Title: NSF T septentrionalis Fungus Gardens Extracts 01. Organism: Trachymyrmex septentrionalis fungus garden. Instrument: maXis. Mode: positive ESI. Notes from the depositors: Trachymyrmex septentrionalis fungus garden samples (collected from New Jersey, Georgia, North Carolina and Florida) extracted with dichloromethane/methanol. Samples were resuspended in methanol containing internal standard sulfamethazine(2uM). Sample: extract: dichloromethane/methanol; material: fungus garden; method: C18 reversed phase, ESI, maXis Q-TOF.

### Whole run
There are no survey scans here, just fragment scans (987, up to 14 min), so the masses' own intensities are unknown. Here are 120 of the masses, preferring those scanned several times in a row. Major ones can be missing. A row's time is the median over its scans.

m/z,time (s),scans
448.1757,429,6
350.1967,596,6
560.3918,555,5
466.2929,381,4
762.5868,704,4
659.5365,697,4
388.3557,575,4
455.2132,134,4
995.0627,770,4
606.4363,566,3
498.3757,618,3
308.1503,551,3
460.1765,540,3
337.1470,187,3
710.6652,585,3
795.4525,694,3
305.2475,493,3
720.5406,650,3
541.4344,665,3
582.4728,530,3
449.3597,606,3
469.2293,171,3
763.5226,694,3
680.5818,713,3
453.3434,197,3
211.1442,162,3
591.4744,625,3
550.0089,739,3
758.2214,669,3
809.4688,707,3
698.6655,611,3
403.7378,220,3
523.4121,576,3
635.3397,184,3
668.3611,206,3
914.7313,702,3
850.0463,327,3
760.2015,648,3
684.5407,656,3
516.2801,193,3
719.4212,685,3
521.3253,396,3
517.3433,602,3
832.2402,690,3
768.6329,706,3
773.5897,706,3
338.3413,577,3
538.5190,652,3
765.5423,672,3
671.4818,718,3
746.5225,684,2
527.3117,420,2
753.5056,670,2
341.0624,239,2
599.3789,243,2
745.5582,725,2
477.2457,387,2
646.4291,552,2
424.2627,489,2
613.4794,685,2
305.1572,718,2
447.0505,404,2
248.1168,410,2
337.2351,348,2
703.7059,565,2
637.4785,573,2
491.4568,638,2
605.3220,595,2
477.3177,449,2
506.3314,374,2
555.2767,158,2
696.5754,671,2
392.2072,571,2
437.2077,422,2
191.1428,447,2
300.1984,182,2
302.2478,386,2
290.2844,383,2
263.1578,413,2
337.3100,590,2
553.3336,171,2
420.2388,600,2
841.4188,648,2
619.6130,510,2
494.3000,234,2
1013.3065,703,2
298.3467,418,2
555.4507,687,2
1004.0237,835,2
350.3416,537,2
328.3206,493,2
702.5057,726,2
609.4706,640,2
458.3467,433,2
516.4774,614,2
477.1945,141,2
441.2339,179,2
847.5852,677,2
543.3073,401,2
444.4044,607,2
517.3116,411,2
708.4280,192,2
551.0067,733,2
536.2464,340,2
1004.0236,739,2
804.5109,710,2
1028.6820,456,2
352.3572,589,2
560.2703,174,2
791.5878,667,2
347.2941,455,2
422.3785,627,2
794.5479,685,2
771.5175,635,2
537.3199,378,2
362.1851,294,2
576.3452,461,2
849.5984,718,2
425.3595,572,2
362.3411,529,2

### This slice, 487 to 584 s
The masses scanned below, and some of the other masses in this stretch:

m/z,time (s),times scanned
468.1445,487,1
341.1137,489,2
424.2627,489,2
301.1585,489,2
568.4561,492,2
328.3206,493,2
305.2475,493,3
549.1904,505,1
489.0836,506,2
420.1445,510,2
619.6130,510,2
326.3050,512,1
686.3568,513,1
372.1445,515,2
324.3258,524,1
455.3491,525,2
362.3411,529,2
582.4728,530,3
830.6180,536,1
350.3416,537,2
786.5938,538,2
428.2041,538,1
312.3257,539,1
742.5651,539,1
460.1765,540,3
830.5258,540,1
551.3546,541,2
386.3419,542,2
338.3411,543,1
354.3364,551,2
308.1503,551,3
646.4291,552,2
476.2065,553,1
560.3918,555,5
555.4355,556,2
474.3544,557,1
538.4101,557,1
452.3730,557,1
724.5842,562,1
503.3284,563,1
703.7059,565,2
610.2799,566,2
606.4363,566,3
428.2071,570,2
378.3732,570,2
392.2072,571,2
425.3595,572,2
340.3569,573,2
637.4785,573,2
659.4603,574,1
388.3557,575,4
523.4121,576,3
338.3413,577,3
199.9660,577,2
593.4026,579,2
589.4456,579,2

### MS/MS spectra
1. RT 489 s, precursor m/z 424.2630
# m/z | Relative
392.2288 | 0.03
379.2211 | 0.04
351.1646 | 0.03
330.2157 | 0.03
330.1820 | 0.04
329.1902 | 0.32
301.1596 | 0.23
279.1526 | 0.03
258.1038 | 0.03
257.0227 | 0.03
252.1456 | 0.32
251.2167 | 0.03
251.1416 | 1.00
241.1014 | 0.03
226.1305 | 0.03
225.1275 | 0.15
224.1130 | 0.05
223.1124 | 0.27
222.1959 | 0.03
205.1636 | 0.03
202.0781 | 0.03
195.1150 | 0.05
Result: Likely formula C30H30O ([M+NH4]+, ion C30H34NO+). Estimated probability 0.91.
Assigned peaks: 223.1124 = C16H15O+; 225.1275 = C16H17O+; 251.1416 = C18H19O+; 301.1596 = C22H21O+; 329.1902 = C24H25O+ loss of C6H9N
Possible structures for C30H30O [M+NH4]+ (probability): 2,4,6-tris(1-phenylethyl)phenol, CC(c1ccccc1)c1cc(C(C)c2ccccc2)c(O)c(C(C)c2ccccc2)c1 29%; 2,3,6-tris(1-phenylethyl)phenol, CC(c1ccccc1)c1ccc(C(C)c2ccccc2)c(C(C)c2ccccc2)c1O 8%; 2,4,5-tris(1-phenylethyl)phenol, CC(c1ccccc1)c1cc(C(C)c2ccccc2)c(C(C)c2ccccc2)cc1O 7%; something else 56%

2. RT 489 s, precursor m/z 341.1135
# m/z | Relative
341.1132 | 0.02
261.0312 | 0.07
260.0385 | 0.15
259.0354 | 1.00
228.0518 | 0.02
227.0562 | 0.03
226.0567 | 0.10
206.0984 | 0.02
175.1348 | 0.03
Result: Likely formula C19H20N2S2 ([M+H]+, ion C19H21N2S2+). Estimated probability 0.98. Likely class: Benzothiazoles.
Assigned peaks: 226.0567 = C13H10N2S+•; 259.0354 = C13H11N2S2+ loss of C6H10; 341.1132 = C19H21N2S2+ precursor

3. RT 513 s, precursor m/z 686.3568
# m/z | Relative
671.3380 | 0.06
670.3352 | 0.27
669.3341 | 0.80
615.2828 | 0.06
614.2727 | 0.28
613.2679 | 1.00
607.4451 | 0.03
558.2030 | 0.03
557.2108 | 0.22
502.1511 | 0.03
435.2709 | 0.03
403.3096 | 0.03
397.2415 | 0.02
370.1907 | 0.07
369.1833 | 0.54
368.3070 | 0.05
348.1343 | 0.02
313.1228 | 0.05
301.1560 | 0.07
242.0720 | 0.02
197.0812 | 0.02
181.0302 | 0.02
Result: Likely formula C34H54O9P2 ([M+NH4]+, ion C34H58NO9P2+). A better scan would help confirm this. Estimated probability 0.74.
Assigned peaks: 301.1560 = C15H26O4P+; 313.1228 = C22H17O2+; 370.1907 = C15H34NO5P2+; 613.2679 = C30H47O9P2+ loss of C4H11N; 615.2828 = C30H49O9P2+ loss of C4H9N; 669.3341 = C34H55O9P2+ loss of NH3

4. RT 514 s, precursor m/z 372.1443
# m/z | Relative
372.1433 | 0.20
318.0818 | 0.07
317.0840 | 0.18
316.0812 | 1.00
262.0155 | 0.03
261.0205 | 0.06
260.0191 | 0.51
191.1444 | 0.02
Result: Likely formula C21H25NOS2 ([M+H]+, ion C21H26NOS2+). Estimated probability 0.93. Likely class: Benzothiazoles.
Assigned peaks: 260.0191 = C13H10NOS2+; 316.0812 = C17H18NOS2+ loss of C4H8; 372.1433 = C21H26NOS2+ precursor
Possible structures for C21H25NOS2 [M+H]+ (probability): CC(C)(C)c1cc(Sc2nc3ccccc3s2)cc(C(C)(C)C)c1O (in silico) 19%; CC(C)(C)c1cc(Sc2nc3ccccc3s2)c(O)c(C(C)(C)C)c1 (in silico) 4%; something else 77%

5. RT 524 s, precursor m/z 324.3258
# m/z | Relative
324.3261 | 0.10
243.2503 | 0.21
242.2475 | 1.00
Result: Likely formula C21H41NO ([M+H]+, ion C21H42NO+). Estimated probability 0.96.
Assigned peaks: 242.2475 = C15H32NO+ loss of C6H10; 324.3261 = C21H42NO+ precursor
Possible structures for C21H41NO [M+H]+ (probability): CCCCCCCCCCCCCCC(=O)NC1CCCCC1 (in silico) 10%; something else 90%

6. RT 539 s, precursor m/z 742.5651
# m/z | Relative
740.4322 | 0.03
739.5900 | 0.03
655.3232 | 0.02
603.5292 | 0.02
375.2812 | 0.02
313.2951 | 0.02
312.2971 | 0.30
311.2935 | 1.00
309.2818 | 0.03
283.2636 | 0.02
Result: [M+NH4]+ of C38H76O12; a weak lead is CCCCCCCCCCCCCCCCCC(=O)OCCOCCOCCOCCOCCOCCOCCOCCOCCOCCO or something close to it. A better scan would help confirm this. Estimated probability 0.59.
Assigned peaks: 311.2935 = C20H39O2+

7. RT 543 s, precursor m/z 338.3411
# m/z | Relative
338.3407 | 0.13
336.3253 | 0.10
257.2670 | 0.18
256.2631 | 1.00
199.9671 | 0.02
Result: Likely formula C22H43NO ([M+H]+, ion C22H44NO+). Estimated probability 0.99.
Assigned peaks: 256.2631 = C16H34NO+ loss of C6H10; 338.3407 = C22H44NO+ precursor
Possible structures for C22H43NO [M+H]+ (probability): N-cyclohexylhexadecanamide, CCCCCCCCCCCCCCCC(=O)NC1CCCCC1 59%; something else 41%

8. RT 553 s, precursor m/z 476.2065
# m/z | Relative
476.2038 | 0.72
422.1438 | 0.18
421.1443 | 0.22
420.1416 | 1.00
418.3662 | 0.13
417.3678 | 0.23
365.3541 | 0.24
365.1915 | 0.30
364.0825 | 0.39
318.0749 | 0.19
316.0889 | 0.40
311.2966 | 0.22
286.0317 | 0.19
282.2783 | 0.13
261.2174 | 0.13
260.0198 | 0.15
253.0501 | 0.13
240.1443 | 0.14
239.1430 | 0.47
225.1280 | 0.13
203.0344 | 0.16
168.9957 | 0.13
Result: Ion formula probably C28H30NO6+.

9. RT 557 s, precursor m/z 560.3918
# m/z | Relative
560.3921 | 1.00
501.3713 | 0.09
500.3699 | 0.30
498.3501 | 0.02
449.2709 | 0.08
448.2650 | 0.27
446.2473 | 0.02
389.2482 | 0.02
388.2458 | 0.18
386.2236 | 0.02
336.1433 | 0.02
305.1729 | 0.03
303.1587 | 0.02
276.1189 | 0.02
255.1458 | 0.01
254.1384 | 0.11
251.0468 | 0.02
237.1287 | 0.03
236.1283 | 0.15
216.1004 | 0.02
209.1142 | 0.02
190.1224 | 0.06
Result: Likely formula C31H55NO6 ([M+Na]+, ion C31H55NNaO6+). Estimated probability 0.82.
Assigned peaks: 190.1224 = C12H16NO+; 209.1142 = C10H18NaO3+; 236.1283 = C13H18NO3+; 254.1384 = C13H20NO4+; 303.1587 = C18H23O4+; 305.1729 = C16H26NaO4+; 388.2458 = C21H35NNaO4+; 448.2650 = C23H39NNaO6+; 500.3699 = C29H51NNaO4+ loss of C2H4O2; 560.3921 = C31H55NNaO6+ precursor

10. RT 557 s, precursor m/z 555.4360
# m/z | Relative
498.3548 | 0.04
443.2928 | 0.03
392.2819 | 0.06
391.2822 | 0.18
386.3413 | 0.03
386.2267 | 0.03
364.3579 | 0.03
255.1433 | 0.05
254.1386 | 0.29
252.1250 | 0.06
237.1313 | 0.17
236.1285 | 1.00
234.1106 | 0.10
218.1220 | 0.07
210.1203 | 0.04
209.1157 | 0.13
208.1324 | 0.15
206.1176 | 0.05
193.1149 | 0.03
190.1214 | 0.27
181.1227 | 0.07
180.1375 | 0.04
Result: Comes out with scan 9, and together they fit one molecule, C31H55NO6, as [M+Na]+ there and [M+NH4]+ here. The ion is then C31H59N2O6+.
Assigned peaks: 181.1227 = C11H17O2+; 206.1176 = C12H16NO2+; 208.1324 = C12H18NO2+; 236.1285 = C13H18NO3+; 254.1386 = C13H20NO4+

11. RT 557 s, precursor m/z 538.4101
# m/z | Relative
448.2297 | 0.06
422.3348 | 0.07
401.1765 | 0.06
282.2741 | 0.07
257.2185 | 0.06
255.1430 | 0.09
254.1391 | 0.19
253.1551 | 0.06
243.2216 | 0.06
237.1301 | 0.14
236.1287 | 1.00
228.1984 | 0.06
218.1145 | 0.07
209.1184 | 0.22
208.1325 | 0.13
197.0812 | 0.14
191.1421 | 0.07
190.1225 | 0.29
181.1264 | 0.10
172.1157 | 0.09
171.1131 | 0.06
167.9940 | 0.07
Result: Comes out with scan 9, and the two masses fit one molecule, C31H55NO6, as [M+Na]+ there and [M+H]+ here. So this ion is probably C31H56NO6+.
Assigned peaks: 190.1225 = C12H16NO+; 191.1421 = C13H19O+; 197.0812 = C10H13O4+; 208.1325 = C12H18NO2+; 236.1287 = C13H18NO3+; 254.1391 = C13H20NO4+

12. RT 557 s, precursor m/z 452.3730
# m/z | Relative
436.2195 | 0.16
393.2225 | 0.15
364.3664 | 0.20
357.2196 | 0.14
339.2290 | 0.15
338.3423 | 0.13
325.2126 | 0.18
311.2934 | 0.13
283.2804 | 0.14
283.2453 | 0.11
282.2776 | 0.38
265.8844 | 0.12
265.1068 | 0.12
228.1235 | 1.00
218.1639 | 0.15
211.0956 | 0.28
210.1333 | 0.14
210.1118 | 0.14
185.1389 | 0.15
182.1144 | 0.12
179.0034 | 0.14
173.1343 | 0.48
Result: Ion formula probably C27H50NO4+. Some main peaks are unassigned, so the spectrum may be mixed.

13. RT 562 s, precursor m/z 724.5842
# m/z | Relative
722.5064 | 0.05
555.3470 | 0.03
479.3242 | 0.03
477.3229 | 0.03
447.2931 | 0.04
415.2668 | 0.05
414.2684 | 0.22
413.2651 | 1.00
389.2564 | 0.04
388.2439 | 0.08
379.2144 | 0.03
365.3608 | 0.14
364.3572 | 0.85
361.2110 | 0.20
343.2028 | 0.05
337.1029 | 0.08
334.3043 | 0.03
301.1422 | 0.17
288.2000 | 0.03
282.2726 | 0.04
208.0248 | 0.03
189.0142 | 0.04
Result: Likely formula C44H79NO5 ([M+Na]+, ion C44H79NNaO5+). A better scan would help confirm this. Estimated probability 0.84.
Assigned peaks: 364.3572 = C24H46NO+; 388.2439 = C21H35NNaO4+; 413.2651 = C24H38NaO4+
Possible structures for C44H79NO5 [M+Na]+ (probability): Aramchol, CCCCCCCCCCCCCCCCCCCC(=O)NC1CCC2(C)C(C1)CC(O)C1C2CC(O)C2(C)C(C(C)CCC(=O)O)CCC12 40%; something else 60%

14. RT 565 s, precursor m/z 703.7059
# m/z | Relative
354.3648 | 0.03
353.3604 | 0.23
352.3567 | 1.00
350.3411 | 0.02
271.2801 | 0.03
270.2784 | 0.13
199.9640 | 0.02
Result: Ion formula probably C46H91N2O2+. Another ion of the same compound would help confirm this. Estimated probability 0.58.
Assigned peaks: 270.2784 = C17H36NO+; 352.3567 = C23H46NO+

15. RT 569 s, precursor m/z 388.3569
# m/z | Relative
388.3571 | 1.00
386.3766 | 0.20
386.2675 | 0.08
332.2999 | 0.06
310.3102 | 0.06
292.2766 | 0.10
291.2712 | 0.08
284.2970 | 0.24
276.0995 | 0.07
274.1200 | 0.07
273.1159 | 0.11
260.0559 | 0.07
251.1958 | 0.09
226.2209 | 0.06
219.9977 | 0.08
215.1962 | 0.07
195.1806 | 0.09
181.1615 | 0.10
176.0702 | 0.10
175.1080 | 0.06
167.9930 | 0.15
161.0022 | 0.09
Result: The ion is C26H46NO+. A better scan would help confirm this.

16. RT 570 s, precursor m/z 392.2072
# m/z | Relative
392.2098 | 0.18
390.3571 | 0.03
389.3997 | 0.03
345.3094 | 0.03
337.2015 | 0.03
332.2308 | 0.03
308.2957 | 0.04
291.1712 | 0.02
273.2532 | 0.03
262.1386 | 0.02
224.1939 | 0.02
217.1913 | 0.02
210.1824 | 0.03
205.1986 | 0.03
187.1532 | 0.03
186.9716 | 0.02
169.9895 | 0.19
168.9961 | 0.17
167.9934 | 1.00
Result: Likely formula C22H33NOS2 ([M+H]+, ion C22H34NOS2+). Estimated probability 0.78.
Assigned peaks: 167.9934 = C7H6NS2+; 392.2098 = C22H34NOS2+ precursor
Possible structures for C22H33NOS2 [M+H]+ (probability): CCCCCCCCCCCCCCC(=O)Sc1nc2ccccc2s1 (in silico) 14%; something else 86%

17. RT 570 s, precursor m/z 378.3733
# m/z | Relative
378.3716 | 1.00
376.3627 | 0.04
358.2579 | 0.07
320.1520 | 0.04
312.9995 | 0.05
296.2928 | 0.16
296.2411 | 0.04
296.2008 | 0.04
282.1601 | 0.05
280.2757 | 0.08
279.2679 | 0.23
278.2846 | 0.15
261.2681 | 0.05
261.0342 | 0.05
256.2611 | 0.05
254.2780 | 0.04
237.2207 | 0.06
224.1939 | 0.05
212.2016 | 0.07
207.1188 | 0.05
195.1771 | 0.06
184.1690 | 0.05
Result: Ion formula probably C25H48NO+.

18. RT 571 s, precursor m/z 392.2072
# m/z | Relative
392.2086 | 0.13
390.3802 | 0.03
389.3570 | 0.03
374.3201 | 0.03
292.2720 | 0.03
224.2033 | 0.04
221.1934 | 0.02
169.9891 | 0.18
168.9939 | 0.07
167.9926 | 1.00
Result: Likely formula C22H33NOS2 ([M+H]+, ion C22H34NOS2+). Estimated probability 0.79.
Assigned peaks: 167.9926 = C7H6NS2+; 392.2086 = C22H34NOS2+ precursor
Possible structures for C22H33NOS2 [M+H]+ (probability): CCCCCCCCCCCCCCC(=O)Sc1nc2ccccc2s1 (in silico) 14%; something else 86%

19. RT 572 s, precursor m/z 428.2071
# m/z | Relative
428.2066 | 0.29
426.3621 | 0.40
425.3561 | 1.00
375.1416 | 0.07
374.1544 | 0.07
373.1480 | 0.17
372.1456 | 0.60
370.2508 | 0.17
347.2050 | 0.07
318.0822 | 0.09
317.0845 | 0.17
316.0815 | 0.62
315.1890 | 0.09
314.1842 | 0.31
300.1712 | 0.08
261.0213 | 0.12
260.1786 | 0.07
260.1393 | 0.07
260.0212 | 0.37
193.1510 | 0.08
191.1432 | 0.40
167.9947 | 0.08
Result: The ion is C25H34NOS2+. A better scan would help confirm this.

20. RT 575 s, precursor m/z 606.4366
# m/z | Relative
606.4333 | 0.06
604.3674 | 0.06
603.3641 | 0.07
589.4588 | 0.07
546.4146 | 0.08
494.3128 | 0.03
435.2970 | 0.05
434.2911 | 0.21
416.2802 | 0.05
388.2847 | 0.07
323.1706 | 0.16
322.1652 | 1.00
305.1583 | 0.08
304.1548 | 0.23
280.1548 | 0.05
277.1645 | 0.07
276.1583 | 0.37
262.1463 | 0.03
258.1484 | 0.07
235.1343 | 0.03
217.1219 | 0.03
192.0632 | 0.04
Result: Ranked ion formulas (unconfirmed): C35H60NO7+ 0.53. Assuming C35H60NO7+: fragment formulas: 546.4146 C33H56NO5+, 434.2911 C25H40NO5+, 416.2802 C25H38NO4+, 388.2847 C24H38NO3+, 322.1652 C17H24NO5+, 304.1548 C17H22NO4+, 280.1548 C15H22NO4+, 276.1583 C16H22NO3+, 258.1484 C16H20NO2+.

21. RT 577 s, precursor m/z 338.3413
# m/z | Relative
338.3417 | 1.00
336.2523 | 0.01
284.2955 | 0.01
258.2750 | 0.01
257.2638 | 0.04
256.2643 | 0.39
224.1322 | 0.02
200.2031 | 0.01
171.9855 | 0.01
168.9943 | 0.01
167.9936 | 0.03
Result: [M+H]+ of C22H43NO; a weak lead is N-cyclohexylhexadecanamide, CCCCCCCCCCCCCCCC(=O)NC1CCCCC1 or something close to it. A better scan would help confirm this. Estimated probability 0.67.
Assigned peaks: 256.2643 = C16H34NO+ loss of C6H10; 338.3417 = C22H44NO+ precursor

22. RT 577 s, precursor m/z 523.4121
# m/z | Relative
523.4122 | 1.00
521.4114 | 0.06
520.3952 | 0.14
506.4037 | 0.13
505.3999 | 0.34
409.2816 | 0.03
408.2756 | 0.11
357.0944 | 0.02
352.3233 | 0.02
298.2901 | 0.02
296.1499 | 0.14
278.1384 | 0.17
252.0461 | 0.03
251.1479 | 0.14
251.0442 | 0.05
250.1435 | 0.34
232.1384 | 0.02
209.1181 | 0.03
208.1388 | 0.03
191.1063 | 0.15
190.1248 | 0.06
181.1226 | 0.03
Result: Precursor loses H2O to 505.3999. Ranked ion formulas (unconfirmed): C30H55N2O5+ 0.37.

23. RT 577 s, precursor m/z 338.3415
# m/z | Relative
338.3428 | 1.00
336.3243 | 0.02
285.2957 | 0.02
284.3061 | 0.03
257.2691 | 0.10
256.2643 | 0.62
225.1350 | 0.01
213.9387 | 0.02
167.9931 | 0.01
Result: Likely formula C22H43NO ([M+H]+, ion C22H44NO+). A better scan would help confirm this. Estimated probability 0.87.
Assigned peaks: 256.2643 = C16H34NO+ loss of C6H10; 338.3428 = C22H44NO+ precursor
Possible structures for C22H43NO [M+H]+ (probability): N-cyclohexylhexadecanamide, CCCCCCCCCCCCCCCC(=O)NC1CCCCC1 19%; something else 81%

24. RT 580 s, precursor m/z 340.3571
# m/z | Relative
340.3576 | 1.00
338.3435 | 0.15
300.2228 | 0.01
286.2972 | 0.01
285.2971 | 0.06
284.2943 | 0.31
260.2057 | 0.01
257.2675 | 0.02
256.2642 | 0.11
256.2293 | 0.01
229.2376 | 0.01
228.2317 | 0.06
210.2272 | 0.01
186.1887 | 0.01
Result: The ion is C22H46NO+. A better scan would help confirm this. Estimated probability 0.90.
Assigned peaks: 228.2317 = C14H30NO+; 256.2642 = C16H34NO+ loss of C6H12; 284.2943 = C18H38NO+ loss of C4H8; 340.3576 = C22H46NO+ precursor

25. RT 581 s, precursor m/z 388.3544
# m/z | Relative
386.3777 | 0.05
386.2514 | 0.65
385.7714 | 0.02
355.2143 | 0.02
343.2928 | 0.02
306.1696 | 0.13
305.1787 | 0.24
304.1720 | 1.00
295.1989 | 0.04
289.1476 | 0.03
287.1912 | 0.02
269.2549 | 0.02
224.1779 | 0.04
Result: The ion is C24H47NNaO+. Another ion of the same compound would help confirm this. Some main peaks are unassigned, so the spectrum may be mixed.

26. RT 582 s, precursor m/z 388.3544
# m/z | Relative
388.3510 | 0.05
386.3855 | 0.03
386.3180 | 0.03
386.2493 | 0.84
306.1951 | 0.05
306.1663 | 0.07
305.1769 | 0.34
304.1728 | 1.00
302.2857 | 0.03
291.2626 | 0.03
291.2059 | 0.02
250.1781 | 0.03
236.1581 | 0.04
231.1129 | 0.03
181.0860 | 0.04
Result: The ion is C24H47NNaO+. Another ion of the same compound would help confirm this. Some main peaks are unassigned, so the spectrum may be mixed.

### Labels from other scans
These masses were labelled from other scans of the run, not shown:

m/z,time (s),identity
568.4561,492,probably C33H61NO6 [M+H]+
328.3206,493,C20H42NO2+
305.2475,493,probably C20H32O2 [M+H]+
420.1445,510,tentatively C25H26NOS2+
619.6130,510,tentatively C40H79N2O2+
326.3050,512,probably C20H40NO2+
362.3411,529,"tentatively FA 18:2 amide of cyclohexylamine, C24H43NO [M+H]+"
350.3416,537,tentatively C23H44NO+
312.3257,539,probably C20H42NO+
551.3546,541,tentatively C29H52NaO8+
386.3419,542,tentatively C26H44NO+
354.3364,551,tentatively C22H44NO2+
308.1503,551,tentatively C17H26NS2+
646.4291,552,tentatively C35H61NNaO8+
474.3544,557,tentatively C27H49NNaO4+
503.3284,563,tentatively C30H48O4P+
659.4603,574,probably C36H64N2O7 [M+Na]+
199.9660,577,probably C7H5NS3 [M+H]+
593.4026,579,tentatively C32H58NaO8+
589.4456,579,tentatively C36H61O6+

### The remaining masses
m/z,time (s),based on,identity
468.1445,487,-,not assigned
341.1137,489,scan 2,probably C19H20N2S2 [M+H]+
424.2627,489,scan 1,probably C30H30O [M+NH4]+
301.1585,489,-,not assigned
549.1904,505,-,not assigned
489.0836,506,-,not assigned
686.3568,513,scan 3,probably C34H54O9P2 [M+NH4]+
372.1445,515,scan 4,probably C21H25NOS2 [M+H]+
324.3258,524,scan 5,probably C21H41NO [M+H]+
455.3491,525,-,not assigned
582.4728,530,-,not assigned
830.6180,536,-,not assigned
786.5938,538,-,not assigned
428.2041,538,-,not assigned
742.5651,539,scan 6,"tentatively CCCCCCCCCCCCCCCCCC(=O)OCCOCCOCCOCCOCCOCCOCCOCCOCCOCCO or an isomer, C38H76O12 [M+NH4]+, usually a lab contaminant"
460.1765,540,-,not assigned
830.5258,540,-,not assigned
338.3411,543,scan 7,probably C22H43NO [M+H]+
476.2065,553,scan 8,tentatively C28H30NO6+
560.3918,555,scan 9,probably C31H55NO6 [M+Na]+
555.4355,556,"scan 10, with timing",probably [M+NH4]+ of the molecule that gives 560.3918 (C31H55NO6)
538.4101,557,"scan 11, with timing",probably [M+H]+ of the molecule that gives 560.3918 (C31H55NO6)
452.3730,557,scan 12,tentatively C27H50NO4+ (the spectrum may be mixed)
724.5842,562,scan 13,probably C44H79NO5 [M+Na]+
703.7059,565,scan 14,tentatively C46H91N2O2+
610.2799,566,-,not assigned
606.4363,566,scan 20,not assigned
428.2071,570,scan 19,probably C25H34NOS2+
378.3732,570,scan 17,tentatively C25H48NO+
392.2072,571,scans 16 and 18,probably C22H33NOS2 [M+H]+
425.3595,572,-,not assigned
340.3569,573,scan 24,probably C22H46NO+
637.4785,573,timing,probably [M+H]+ of the molecule that gives 659.4603 (C36H64N2O7)
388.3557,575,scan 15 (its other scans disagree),probably C26H46NO+
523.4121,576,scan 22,not assigned
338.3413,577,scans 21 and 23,"tentatively N-cyclohexylhexadecanamide or an isomer, C22H43NO [M+H]+, usually a lab contaminant"

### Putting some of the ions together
- At 555 s, 3 masses probably come from one molecule, C31H55NO6: 560.3918 [M+Na]+, 538.4101 [M+H]+ and 555.4355 [M+NH4]+.
- At 574 s, 2 masses probably come from one molecule, C36H64N2O7: 659.4603 [M+Na]+ and 637.4785 [M+H]+.